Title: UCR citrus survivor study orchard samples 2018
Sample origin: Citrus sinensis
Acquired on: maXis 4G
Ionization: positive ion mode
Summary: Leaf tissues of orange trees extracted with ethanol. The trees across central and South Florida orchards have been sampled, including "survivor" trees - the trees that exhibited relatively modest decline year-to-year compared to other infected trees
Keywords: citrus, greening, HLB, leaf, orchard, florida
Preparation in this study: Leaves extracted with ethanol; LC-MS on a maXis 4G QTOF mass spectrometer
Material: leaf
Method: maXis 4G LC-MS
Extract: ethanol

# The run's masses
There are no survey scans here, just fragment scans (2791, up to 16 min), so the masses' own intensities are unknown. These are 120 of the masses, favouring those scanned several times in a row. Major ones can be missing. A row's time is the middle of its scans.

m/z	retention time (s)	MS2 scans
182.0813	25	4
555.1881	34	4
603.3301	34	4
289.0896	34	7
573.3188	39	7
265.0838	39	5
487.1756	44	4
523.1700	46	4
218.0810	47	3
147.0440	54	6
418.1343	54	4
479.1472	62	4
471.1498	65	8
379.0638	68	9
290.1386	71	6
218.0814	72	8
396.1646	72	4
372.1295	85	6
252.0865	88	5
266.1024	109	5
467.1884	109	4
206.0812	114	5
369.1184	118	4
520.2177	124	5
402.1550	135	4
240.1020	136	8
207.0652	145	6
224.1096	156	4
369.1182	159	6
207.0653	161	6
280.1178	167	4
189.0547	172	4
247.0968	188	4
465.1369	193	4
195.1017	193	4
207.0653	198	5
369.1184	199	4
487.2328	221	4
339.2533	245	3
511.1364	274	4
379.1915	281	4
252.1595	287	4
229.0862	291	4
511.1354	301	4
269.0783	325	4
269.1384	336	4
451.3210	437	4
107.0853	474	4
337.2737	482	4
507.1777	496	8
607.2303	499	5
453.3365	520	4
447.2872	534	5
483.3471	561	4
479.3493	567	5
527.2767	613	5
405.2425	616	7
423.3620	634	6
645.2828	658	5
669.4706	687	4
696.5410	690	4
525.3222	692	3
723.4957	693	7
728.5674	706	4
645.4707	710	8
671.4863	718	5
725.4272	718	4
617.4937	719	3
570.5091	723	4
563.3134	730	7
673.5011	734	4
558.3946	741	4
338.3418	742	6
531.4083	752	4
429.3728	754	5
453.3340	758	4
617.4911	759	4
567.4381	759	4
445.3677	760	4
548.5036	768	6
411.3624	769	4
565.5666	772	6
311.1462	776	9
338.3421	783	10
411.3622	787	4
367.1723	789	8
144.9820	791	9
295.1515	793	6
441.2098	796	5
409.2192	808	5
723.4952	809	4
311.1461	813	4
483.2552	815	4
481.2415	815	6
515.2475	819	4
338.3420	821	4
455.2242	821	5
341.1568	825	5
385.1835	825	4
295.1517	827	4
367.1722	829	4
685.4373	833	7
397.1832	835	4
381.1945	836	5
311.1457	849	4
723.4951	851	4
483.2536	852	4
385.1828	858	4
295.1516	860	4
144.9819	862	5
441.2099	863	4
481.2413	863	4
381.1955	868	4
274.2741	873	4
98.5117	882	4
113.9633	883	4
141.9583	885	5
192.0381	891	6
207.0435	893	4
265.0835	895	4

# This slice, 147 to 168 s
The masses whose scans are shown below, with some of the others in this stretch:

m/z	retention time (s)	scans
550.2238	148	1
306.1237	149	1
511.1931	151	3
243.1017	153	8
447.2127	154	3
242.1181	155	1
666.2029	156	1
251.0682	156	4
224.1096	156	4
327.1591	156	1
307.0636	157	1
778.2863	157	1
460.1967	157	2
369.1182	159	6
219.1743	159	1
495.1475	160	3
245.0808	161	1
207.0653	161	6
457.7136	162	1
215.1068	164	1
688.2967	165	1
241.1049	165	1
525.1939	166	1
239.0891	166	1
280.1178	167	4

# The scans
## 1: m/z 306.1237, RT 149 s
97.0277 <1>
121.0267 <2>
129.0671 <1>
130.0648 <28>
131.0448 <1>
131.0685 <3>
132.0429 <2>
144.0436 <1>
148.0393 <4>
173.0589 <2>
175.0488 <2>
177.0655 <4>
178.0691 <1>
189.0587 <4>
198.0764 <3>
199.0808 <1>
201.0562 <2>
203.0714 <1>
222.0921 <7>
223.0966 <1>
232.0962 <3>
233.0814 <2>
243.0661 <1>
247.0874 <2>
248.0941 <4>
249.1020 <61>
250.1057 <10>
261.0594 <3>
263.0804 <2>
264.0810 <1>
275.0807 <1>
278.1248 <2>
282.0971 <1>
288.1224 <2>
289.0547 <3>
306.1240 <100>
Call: C18H16N3O2+; most likely C18H15N3O2 as [M+H]+. No structure assigned. Confidence 0.85.
Annotated peaks: 130.0648 C9H8N+ (C9H8N2O2 lost); 148.0393 C8H6NO2+ (C10H10N2 lost); 177.0655 C9H9N2O2+ (C9H7N lost); 249.1020 C16H13N2O+ (C2H3NO lost); 306.1240 precursor

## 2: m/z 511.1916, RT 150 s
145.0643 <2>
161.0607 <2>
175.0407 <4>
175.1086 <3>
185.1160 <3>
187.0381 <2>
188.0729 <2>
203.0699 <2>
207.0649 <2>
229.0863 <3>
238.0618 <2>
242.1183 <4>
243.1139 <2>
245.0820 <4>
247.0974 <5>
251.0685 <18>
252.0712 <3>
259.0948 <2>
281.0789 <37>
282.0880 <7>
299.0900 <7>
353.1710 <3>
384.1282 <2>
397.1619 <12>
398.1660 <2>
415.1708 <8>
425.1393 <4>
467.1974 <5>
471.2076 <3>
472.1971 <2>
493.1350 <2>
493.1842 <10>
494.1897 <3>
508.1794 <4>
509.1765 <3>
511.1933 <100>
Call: Best ion formula, uncertain: C26H32NaO9+. A better scan would help confirm this. Confidence 0.80.
Annotated peaks: 145.0643 C10H9O+; 175.1086 C10H16NaO+; 185.1160 C10H17O3+; 187.0381 C11H7O3+; 203.0699 C12H11O3+; 207.0649 C11H11O4+; 229.0863 C14H13O3+; 251.0685 C14H12NaO3+; 259.0948 C13H16NaO4+; 281.0789 C15H14NaO4+; 282.0880 C17H14O4+•; 299.0900 C17H15O5+; 353.1710 C20H26NaO4+ (C6H6O5 lost); 397.1619 C21H26NaO6+ (C5H6O3 lost); 415.1708 C21H28NaO7+ (C5H4O2 lost); 493.1842 C26H30NaO8+ (H2O lost); 511.1933 precursor

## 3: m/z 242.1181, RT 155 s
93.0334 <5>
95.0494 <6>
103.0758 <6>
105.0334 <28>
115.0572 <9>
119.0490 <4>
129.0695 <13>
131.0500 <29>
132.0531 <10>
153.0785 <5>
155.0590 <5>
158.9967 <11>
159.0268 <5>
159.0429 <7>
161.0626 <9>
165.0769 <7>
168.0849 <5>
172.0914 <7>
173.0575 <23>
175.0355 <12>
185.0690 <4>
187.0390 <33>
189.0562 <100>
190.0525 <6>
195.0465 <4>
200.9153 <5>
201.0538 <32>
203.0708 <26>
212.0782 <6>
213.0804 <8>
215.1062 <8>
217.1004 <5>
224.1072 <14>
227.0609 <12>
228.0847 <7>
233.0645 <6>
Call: Composition C15H16NO2+; not identified further.

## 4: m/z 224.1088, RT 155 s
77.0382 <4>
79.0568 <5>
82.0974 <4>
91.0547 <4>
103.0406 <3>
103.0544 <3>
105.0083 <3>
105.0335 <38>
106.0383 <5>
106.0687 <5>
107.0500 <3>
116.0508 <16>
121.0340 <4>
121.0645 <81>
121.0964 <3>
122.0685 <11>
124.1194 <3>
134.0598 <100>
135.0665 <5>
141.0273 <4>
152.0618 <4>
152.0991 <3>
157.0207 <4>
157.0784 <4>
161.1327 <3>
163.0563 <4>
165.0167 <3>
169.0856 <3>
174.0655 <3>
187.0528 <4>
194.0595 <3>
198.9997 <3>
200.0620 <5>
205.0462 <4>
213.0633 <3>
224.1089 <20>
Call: By mass alone: 121.0645 C8H9O+.

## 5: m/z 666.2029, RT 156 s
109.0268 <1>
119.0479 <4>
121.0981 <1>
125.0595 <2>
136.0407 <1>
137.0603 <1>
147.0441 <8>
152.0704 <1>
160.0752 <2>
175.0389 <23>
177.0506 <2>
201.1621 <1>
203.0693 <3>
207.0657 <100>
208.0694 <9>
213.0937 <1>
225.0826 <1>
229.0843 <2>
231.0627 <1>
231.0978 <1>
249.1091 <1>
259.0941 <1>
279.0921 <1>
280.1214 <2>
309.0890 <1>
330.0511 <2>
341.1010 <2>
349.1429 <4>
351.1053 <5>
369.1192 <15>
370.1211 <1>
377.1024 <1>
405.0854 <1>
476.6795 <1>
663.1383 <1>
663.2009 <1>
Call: Best ion formula, uncertain: C30H36NO16+. This ion alone may not settle the call. Confidence 0.52.
Annotated peaks: 147.0441 C9H7O2+; 175.0389 C10H7O3+; 207.0657 C11H11O4+; 351.1053 C17H19O8+; 369.1192 C20H19NO6+•

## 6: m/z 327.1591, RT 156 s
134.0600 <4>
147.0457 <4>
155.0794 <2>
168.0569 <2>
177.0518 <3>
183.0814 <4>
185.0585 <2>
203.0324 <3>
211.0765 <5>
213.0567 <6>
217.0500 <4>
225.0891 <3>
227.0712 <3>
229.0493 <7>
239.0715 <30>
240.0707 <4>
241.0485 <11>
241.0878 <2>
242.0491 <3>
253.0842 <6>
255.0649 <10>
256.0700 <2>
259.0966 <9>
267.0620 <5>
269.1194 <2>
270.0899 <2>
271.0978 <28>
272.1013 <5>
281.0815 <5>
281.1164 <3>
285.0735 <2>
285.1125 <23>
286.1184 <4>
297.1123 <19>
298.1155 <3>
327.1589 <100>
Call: Composition C20H23O4+; not identified further. A better scan would help confirm this.

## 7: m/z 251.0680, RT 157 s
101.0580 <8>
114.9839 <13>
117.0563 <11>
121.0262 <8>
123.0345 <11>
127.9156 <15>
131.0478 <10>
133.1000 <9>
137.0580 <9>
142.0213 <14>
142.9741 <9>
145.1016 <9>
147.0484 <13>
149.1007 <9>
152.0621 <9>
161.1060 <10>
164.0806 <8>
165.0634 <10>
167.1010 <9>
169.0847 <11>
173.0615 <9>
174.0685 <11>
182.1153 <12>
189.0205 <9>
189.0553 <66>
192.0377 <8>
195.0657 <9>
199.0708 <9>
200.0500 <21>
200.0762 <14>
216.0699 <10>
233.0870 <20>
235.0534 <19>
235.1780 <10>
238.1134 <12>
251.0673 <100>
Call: Composition C14H12NaO3+; not identified further. This ion alone may not settle the call. Much of the strong signal is not assigned to this ion.

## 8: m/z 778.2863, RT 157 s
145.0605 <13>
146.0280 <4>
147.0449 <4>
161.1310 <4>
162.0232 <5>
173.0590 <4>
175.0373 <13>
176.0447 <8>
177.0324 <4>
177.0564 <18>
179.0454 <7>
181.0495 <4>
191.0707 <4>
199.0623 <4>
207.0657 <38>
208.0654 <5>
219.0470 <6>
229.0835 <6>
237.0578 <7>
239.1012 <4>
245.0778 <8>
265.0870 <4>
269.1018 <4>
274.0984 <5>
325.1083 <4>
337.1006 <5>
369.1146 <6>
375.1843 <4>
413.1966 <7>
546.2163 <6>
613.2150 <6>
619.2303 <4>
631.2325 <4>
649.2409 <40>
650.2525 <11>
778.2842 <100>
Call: Mass differences fit C5H7NO3 to 649.2409. By mass alone: 145.0605 C5H9N2O3+.

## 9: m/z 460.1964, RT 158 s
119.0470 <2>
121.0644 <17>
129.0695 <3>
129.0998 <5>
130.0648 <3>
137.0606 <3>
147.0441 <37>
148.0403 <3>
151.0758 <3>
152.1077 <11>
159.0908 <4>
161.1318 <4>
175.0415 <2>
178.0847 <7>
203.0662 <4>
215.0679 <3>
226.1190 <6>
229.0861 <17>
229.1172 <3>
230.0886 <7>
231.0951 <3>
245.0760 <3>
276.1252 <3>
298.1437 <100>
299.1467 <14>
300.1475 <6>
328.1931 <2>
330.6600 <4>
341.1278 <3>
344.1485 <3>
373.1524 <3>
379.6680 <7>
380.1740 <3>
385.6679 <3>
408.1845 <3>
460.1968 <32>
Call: C24H30NO8+; most likely C24H29NO8 as [M+H]+. No structure assigned. A better scan would help confirm this. Confidence 0.92.
Ranked candidates for C24H29NO8 [M+H]+: CN(CCc1ccc(OC2OC(CO)C(O)C(O)C2O)cc1)C(=O)C=Cc1ccc(O)cc1 (in silico) 17%; none of these 83%
Annotated peaks: 121.0644 C8H9O+; 147.0441 C9H7O2+; 152.1077 C9H14NO+; 229.0861 C14H13O3+; 298.1437 C18H20NO3+ (C6H10O5 lost); 460.1968 precursor

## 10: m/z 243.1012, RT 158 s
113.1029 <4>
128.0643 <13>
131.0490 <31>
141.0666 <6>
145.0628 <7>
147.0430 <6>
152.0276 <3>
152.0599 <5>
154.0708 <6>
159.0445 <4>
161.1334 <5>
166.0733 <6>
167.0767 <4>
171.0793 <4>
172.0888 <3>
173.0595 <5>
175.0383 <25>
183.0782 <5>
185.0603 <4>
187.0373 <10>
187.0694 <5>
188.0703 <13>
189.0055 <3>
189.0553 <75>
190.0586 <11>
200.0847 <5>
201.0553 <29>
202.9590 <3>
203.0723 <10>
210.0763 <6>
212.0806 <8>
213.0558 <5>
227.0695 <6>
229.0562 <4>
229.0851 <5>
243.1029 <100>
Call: Mass differences fit C4H8 to 187.0373, C5H8 to 175.0383.

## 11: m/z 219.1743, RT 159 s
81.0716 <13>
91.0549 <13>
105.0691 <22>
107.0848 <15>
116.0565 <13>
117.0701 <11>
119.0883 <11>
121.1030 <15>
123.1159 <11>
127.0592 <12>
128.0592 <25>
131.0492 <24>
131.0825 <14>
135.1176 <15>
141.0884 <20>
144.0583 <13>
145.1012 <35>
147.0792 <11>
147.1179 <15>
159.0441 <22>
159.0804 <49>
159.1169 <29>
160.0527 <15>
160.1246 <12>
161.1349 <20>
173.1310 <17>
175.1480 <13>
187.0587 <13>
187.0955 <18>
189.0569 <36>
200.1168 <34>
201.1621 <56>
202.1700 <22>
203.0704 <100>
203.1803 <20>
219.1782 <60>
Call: Composition C15H23O+; not identified further.

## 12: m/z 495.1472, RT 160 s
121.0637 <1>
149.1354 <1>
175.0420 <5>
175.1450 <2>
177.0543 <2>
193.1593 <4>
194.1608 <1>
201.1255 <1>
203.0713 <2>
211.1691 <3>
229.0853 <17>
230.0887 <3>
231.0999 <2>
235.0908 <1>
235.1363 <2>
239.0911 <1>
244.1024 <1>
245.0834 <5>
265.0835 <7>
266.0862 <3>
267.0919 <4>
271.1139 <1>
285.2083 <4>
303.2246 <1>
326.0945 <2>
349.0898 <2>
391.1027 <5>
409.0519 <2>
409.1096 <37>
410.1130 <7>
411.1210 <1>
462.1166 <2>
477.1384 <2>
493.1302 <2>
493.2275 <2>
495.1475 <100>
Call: Best ion formula, uncertain: C21H28NaO12+. A better scan would help confirm this. Confidence 0.69.
Ranked candidates for C21H28O12 [M+Na]+: COc1cc(C=CC(=O)OCC2OC(OC(C)(C)C(=O)O)C(O)C(O)C2O)cc(OC)c1O 13%; none of these 87%
Annotated peaks: 177.0543 C10H9O3+; 211.1691 C13H23O2+; 229.0853 C14H13O3+; 265.0835 C15H14NaO3+; 349.0898 C15H18NaO8+ (C6H10O4 lost); 391.1027 C19H19O9+; 409.1096 C17H22NaO10+ (C4H6O2 lost); 495.1475 precursor

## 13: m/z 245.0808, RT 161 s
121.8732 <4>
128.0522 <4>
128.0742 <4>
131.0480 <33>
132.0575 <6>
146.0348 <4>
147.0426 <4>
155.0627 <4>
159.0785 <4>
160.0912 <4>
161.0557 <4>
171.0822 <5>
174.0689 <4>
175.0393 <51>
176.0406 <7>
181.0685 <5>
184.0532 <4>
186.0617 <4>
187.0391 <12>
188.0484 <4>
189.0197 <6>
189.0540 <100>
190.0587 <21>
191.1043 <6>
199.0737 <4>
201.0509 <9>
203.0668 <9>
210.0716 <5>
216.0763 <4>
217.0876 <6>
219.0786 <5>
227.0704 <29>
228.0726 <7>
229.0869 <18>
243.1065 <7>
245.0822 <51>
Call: Composition C14H13O4+; not identified further. A better scan would help confirm this. Confidence 0.98.
Ranked candidates: 3'-Hydroxyxanthyletin, CC1(C)Oc2cc3oc(=O)ccc3cc2C=C1O as [M+H]+ 13%; Khellactone, CC1(C)Oc2ccc3ccc(=O)oc3c2C(O)C1O as [M+H-H2O]+ 8%; C=C(CO)C1Cc2c(ccc3ccc(=O)oc23)O1 as [M+H]+ 7%; none of these 72%
Annotated peaks: 131.0480 C9H7O+ (C5H6O3 lost); 175.0393 C10H7O3+ (C4H6O lost); 187.0391 C11H7O3+ (C3H6O lost); 189.0540 C11H9O3+ (C3H4O lost); 227.0704 C14H11O3+ (H2O lost); 245.0822 precursor

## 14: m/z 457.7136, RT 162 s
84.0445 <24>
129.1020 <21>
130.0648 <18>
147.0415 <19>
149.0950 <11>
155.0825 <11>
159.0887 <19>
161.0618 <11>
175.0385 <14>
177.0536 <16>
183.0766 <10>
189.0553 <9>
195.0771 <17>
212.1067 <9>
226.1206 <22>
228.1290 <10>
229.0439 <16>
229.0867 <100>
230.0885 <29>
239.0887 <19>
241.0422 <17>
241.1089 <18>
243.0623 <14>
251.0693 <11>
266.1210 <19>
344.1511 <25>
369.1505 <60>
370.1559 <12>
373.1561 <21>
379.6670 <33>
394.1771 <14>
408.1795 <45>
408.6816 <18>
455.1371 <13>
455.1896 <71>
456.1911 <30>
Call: Mass differences fit C6H6 to 379.6670. By mass alone: 130.0648 C9H8N+, 129.1020 C6H13N2O+, 84.0445 C4H6NO+. Often a marker: 130.0648 (indole methylene), 84.0445 (glutamate or glutamine fragment); isomers are possible.

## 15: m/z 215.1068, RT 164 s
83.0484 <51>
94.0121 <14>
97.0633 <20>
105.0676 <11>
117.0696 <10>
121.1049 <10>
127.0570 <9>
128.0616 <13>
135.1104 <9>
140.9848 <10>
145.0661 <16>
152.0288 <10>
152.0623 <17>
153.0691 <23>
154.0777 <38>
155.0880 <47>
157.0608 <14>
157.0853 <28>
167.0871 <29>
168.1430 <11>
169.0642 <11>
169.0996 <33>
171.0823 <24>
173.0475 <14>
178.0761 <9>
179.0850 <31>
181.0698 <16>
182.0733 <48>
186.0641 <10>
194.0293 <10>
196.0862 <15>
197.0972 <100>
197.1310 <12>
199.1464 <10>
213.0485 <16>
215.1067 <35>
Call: Best ion formula, uncertain: C14H15O2+. This ion alone may not settle the call.

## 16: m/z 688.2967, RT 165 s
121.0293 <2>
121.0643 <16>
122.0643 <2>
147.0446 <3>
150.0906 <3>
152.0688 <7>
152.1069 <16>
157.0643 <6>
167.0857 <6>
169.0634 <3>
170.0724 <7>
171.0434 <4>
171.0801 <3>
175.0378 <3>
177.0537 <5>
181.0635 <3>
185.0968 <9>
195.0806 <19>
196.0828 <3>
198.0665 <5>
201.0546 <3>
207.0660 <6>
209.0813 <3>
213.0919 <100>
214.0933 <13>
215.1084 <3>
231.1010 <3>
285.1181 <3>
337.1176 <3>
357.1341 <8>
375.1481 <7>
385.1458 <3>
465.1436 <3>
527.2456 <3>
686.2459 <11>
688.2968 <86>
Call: Best ion formula, uncertain: C35H46NO13+.

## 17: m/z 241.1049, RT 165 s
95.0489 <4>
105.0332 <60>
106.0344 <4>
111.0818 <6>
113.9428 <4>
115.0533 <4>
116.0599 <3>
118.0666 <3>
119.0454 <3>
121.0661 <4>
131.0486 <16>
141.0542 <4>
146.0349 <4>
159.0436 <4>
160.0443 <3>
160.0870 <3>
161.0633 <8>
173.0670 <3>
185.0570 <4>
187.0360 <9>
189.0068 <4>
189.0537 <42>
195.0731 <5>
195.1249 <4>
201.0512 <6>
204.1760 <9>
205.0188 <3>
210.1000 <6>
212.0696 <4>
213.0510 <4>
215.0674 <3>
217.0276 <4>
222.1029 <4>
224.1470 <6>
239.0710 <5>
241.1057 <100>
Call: By mass alone: 141.0542 C7H9O3+, 115.0533 C9H7+, 95.0489 C6H7O+.

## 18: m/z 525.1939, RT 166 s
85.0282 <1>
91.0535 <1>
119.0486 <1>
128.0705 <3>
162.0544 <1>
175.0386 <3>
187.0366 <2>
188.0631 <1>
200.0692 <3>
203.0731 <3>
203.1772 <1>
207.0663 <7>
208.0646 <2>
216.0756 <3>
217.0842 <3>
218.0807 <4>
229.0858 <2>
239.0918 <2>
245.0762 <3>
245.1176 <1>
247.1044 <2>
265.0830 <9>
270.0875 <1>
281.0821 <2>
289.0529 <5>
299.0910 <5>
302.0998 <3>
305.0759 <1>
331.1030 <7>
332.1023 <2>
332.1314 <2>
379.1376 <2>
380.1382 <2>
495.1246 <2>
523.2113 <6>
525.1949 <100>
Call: Best ion formula, uncertain: C23H34NaO12+. A better scan would help confirm this.

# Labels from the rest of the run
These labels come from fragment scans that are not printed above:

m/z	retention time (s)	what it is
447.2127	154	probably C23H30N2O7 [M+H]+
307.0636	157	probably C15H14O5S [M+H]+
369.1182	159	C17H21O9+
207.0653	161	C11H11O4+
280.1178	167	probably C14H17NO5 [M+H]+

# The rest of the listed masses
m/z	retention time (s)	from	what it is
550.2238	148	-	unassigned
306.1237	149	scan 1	probably C18H15N3O2 [M+H]+
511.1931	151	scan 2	tentatively C26H32NaO9+
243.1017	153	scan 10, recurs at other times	unassigned (perhaps background, or a peak's tail)
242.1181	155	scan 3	probably C15H16NO2+
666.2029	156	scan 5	tentatively C30H36NO16+
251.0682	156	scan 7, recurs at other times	probably C14H12NaO3+ (the spectrum may be mixed) (perhaps background, or a peak's tail)
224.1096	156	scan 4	unassigned
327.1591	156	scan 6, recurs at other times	probably C20H23O4+ (perhaps background, or a peak's tail)
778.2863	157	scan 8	unassigned
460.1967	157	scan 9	probably C24H29NO8 [M+H]+
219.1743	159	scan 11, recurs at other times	probably C15H23O+ (perhaps background, or a peak's tail)
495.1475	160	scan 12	tentatively C21H28NaO12+
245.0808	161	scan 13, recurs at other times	probably C14H13O4+ (perhaps background, or a peak's tail)
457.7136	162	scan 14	unassigned
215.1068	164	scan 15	tentatively C14H15O2+
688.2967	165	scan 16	tentatively C35H46NO13+
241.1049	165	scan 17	unassigned
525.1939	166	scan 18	tentatively C23H34NaO12+
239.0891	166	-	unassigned